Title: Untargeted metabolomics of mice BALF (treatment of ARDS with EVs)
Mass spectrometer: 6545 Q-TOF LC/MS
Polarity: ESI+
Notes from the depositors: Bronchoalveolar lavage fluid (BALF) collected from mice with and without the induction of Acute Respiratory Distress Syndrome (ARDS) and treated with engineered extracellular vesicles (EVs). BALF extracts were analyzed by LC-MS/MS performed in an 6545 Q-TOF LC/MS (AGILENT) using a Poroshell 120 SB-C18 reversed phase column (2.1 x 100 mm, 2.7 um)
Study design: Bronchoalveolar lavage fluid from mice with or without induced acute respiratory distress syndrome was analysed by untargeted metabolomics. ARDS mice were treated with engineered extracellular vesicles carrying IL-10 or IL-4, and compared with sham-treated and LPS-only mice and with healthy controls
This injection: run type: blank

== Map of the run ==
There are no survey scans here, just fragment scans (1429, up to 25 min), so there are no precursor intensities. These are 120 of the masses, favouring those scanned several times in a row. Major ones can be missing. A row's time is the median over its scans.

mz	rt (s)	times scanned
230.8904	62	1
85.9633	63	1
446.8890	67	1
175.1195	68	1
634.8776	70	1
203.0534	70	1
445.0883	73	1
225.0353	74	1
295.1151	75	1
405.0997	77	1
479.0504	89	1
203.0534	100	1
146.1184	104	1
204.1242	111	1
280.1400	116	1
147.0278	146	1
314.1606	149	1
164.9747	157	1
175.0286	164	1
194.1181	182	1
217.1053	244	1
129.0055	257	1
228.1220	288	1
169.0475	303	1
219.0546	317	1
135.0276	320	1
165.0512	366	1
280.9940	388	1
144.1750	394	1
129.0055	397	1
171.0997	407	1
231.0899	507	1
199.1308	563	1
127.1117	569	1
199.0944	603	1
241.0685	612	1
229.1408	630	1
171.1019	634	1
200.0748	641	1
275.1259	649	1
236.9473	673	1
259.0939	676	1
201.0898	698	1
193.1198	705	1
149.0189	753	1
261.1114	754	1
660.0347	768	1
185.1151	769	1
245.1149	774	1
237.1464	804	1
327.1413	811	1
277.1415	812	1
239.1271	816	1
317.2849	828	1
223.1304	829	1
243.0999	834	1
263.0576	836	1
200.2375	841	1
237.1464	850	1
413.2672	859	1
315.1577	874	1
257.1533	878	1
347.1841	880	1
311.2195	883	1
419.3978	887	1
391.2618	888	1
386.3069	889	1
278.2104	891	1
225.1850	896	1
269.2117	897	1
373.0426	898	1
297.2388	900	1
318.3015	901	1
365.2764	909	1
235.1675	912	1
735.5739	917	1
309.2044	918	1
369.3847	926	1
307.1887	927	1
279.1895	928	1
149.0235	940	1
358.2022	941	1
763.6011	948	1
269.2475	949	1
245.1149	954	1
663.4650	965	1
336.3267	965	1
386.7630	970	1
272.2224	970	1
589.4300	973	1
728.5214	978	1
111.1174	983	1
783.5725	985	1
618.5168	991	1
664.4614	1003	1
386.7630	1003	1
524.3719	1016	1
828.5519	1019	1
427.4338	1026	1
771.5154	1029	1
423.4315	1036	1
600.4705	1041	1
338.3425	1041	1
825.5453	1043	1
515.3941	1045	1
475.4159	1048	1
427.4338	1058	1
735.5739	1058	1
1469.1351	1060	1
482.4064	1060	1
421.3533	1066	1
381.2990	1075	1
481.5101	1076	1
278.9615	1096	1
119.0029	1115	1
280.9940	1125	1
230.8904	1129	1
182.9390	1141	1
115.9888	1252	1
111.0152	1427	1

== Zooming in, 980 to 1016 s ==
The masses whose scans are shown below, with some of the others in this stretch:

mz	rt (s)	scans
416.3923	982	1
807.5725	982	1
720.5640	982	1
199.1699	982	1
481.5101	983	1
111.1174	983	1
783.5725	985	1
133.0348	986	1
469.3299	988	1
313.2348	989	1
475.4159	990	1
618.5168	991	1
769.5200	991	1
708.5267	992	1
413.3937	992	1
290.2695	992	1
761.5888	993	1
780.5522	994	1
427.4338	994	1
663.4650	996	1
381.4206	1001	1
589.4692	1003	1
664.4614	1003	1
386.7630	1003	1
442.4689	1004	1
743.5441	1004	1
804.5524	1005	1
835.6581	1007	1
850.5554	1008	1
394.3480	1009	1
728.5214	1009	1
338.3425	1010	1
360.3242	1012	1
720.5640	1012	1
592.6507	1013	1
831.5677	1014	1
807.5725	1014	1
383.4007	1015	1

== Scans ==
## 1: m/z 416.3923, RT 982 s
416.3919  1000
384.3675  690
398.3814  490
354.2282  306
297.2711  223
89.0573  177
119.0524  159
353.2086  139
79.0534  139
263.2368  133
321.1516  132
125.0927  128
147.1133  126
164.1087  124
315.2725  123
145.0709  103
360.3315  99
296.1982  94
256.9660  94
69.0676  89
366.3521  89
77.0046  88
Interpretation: Mass differences fit H2O to 398.3814, CH4O to 384.3675. No confident formula. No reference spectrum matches.

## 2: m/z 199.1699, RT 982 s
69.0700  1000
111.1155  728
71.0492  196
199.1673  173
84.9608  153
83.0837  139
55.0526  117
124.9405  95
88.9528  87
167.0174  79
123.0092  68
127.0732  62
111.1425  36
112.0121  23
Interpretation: Composition C12H23O2+; not identified further. This scan alone may not settle the call. (p = 0.98).
Annotated peaks:
- 199.1673 C12H23O2+ (precursor)
- 71.0492 C4H7O+
- 69.0700 C5H9+
Structure candidates, most likely first:
- CC(C)C(=O)OCC(C)(C)C(O)C(C)C as [M+H-H2O]+ (0.14)
- (1-hydroxy-2,2,4-trimethylpentan-3-yl) 2-methylpropanoate, CC(C)C(=O)OC(C(C)C)C(C)(C)CO as [M+H-H2O]+ (0.06)
- [(Z)-oct-5-enyl] 2-methylpropanoate, CCC=CCCCCOC(=O)C(C)C as [M+H]+ (0.04)
- something else (0.76)

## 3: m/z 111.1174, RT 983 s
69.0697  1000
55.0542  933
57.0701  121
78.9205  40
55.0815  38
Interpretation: Composition C8H15+; not identified further. (p = 1.00).
Annotated peaks:
- 69.0697 C5H9+ (C3H6 lost)
- 57.0701 C4H9+ (C4H6 lost)
- 55.0542 C4H7+ (C4H8 lost)

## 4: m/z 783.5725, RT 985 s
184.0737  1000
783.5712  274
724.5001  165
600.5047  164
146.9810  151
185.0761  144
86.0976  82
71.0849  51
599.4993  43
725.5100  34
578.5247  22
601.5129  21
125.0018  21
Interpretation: Mass differences fit C3H9N to 724.5001. No confident formula. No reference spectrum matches.

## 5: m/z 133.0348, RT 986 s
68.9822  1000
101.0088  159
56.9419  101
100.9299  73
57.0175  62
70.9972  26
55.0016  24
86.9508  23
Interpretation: Reads as magnesium adduct ion (MgC3H9O4+). (p = 0.74)

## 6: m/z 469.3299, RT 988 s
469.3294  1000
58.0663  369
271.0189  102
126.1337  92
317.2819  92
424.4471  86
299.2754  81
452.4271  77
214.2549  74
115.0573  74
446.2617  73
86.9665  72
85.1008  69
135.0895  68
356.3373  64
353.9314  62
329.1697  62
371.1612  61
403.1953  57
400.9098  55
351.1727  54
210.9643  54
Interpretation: No confident formula. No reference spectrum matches.

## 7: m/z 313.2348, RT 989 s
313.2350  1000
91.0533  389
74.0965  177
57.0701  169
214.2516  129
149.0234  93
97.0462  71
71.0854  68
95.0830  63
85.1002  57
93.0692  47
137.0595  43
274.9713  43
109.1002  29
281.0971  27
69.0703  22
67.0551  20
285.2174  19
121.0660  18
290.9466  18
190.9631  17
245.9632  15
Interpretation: No confident formula. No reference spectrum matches.

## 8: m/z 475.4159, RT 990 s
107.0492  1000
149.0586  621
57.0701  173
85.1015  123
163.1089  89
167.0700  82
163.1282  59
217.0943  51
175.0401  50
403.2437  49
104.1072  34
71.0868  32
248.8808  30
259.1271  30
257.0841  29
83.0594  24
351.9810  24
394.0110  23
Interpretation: C31H55O3+; most likely C31H54O3 as [M+H]+. No structure assigned. This scan alone may not settle the call. (p = 0.87).
Annotated peaks:
- 167.0700 C9H11O3+
- 107.0492 C7H7O+
- 85.1015 C6H13+
- 57.0701 C4H9+
Structure candidates for C31H54O3 [M+H]+, most likely first:
- octadecyl 3-(3-tert-butyl-4-hydroxyphenyl)propanoate, CCCCCCCCCCCCCCCCCCOC(=O)CCc1ccc(O)c(C(C)(C)C)c1 (0.44)
- octadecyl 3-(3-butyl-4-hydroxyphenyl)propanoate, CCCCCCCCCCCCCCCCCCOC(=O)CCc1ccc(O)c(CCCC)c1 (0.04)
- octadecyl 3-(2-tert-butyl-4-hydroxyphenyl)propanoate, CCCCCCCCCCCCCCCCCCOC(=O)CCc1ccc(O)cc1C(C)(C)C (0.03)
- something else (0.49)

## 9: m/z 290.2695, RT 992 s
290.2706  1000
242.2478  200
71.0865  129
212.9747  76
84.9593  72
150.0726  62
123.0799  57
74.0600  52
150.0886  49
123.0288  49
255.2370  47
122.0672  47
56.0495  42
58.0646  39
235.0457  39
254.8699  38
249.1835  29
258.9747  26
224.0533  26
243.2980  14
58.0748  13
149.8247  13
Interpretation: Tentative composition C16H36NO3+.

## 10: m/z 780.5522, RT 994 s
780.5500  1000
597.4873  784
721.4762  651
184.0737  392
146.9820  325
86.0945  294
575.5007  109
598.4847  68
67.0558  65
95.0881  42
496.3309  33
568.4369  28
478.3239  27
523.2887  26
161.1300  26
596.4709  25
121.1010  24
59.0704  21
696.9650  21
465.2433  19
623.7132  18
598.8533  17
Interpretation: C42H80NNaO8P+; most likely C42H80NO8P as [M+Na]+. No structure assigned. (p = 0.95).
Annotated peaks:
- 780.5500 C42H80NNaO8P+ (precursor)
- 721.4762 C39H71NaO8P+ (C3H9N lost)
- 146.9820 C2H5NaO4P+

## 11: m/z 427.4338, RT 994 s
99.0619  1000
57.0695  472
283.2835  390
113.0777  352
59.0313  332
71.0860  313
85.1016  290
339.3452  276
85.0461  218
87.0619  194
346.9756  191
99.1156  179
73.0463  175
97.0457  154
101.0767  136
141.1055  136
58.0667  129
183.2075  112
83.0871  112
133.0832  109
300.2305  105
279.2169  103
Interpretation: No confident formula. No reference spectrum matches.

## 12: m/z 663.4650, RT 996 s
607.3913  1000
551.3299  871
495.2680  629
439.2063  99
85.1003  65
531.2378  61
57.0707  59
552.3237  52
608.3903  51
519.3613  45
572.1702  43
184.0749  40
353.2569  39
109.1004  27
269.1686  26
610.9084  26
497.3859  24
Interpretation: No confident formula. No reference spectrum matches.

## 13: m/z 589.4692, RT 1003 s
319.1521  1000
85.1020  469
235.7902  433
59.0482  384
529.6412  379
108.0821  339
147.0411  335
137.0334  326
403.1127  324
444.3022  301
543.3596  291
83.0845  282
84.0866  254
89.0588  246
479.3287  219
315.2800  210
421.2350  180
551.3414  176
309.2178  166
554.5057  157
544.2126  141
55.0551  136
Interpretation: No confident formula. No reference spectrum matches.

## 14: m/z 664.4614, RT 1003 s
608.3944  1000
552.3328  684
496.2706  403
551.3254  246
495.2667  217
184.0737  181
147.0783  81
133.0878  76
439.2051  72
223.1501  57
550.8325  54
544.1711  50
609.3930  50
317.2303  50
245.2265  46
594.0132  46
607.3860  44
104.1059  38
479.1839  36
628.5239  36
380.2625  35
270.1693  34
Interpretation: Tentative composition C42H64O4P+. What was isolated is the M+1 isotope of that ion. (p = 0.59)

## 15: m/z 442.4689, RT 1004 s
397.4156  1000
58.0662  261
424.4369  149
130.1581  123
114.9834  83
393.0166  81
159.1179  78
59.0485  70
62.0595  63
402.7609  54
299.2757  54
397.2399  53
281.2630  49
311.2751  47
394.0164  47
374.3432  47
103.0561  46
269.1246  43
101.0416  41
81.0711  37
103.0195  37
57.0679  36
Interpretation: No confident formula. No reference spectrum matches.

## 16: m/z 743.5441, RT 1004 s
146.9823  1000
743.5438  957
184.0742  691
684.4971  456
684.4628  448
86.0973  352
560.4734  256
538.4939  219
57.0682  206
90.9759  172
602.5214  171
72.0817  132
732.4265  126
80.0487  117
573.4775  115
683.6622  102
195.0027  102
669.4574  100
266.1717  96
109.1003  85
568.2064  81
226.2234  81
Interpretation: Mass differences fit C2H8NO4P to 602.5214. No confident formula. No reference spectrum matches.

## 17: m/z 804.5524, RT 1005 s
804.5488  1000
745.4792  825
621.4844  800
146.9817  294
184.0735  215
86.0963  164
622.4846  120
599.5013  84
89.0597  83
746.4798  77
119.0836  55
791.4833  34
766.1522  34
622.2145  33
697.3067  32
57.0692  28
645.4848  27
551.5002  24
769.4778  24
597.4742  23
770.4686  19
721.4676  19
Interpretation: C44H80NNaO8P+; most likely C44H80NO8P as [M+Na]+. No structure assigned. (p = 0.70).
Annotated peaks:
- 804.5488 C44H80NNaO8P+ (precursor)
- 745.4792 C41H71NaO8P+ (C3H9N lost)
- 146.9817 C2H5NaO4P+
- 86.0963 C5H12N+

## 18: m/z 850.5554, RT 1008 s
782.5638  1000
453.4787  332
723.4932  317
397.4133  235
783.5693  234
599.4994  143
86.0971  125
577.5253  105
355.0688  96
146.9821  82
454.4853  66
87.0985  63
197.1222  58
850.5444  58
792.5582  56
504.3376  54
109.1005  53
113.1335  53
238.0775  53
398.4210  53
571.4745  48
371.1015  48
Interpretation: No confident formula. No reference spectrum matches.

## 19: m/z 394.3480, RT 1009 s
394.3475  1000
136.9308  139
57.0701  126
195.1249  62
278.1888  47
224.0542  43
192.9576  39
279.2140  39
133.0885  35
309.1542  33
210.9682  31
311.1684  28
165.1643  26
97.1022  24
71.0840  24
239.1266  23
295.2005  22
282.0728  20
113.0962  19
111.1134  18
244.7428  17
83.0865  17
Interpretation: No confident formula. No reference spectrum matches.

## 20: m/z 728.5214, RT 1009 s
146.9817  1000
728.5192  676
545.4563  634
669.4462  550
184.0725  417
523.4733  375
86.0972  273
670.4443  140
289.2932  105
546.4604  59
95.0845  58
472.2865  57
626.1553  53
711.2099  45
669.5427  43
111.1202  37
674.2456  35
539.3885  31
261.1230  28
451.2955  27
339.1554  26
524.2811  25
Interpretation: C38H76NNaO8P+; most likely C38H76NO8P as [M+Na]+. No structure assigned. (p = 0.73).
Annotated peaks:
- 728.5192 C38H76NNaO8P+ (precursor)
- 670.4443 C34H66NNaO8P+ (C4H10 lost)
- 669.4462 C35H67NaO8P+ (C3H9N lost)
- 146.9817 C2H5NaO4P+
- 86.0972 C5H12N+

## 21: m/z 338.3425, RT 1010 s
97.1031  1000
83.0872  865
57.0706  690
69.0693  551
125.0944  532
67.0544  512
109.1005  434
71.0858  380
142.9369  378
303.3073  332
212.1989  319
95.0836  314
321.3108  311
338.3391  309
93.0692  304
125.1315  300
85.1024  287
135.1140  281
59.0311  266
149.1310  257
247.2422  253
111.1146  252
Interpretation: Composition C22H44NO+; not identified further. This scan alone may not settle the call. Much of the strong signal is not assigned to this ion.

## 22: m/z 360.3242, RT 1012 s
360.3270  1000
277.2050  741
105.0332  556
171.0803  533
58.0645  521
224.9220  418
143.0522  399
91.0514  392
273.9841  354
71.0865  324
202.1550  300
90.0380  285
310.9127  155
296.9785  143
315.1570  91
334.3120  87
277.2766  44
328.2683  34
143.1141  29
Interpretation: Composition C22H43NNaO+; not identified further. This ion alone may not settle the call.

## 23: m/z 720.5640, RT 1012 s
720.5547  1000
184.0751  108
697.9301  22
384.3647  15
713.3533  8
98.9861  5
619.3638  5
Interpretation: Ranked ion formulas (unconfirmed): C39H78NO10+, score 0.16. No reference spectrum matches.

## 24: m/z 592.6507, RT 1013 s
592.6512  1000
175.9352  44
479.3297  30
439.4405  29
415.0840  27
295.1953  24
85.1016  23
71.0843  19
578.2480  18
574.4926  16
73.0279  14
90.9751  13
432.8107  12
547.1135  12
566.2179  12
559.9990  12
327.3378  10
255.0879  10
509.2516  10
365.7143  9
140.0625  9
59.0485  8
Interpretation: No confident formula. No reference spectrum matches.

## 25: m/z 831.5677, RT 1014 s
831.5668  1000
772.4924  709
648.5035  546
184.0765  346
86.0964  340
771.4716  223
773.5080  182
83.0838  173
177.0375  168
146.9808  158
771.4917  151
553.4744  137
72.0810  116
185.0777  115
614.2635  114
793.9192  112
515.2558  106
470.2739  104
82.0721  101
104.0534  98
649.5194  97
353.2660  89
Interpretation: Mass differences fit C3H9N to 772.4924. No confident formula. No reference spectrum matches.

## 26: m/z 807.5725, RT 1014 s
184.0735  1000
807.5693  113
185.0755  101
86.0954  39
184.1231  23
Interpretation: Likely the lipid PC 38:6 (C46H80NO8P, [M+H]+). What was isolated is the M+1 isotope of that ion. (p = 0.74)

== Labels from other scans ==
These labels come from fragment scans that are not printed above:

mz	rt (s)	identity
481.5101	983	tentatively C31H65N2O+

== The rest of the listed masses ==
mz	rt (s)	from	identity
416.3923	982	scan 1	no label
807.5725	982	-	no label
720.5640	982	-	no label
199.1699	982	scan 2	probably C12H23O2+
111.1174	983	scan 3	C8H15+
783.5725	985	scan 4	no label
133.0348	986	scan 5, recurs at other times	probably a magnesium adduct ion (perhaps background, or a peak's tail)
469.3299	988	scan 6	no label
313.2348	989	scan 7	no label
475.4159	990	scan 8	probably C31H54O3 [M+H]+
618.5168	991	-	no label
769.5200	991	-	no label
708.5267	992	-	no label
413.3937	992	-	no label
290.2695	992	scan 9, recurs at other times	tentatively C16H36NO3+ (perhaps background, or a peak's tail)
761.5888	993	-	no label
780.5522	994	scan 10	probably C42H80NO8P [M+Na]+
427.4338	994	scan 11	no label
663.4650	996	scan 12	no label
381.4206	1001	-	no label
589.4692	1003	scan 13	no label
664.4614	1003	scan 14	perhaps an isotope peak of C42H64O4P+
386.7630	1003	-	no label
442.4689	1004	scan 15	no label
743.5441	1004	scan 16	no label
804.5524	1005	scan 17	probably C44H80NO8P [M+Na]+
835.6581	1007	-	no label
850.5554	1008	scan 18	no label
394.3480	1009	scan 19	no label
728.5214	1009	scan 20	probably C38H76NO8P [M+Na]+
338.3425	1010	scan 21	probably C22H44NO+ (the spectrum may be mixed)
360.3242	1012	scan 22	probably C22H43NNaO+
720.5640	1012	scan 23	no label
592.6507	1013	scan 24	no label
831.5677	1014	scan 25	no label
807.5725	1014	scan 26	perhaps an isotope peak of C46H81NO8P+
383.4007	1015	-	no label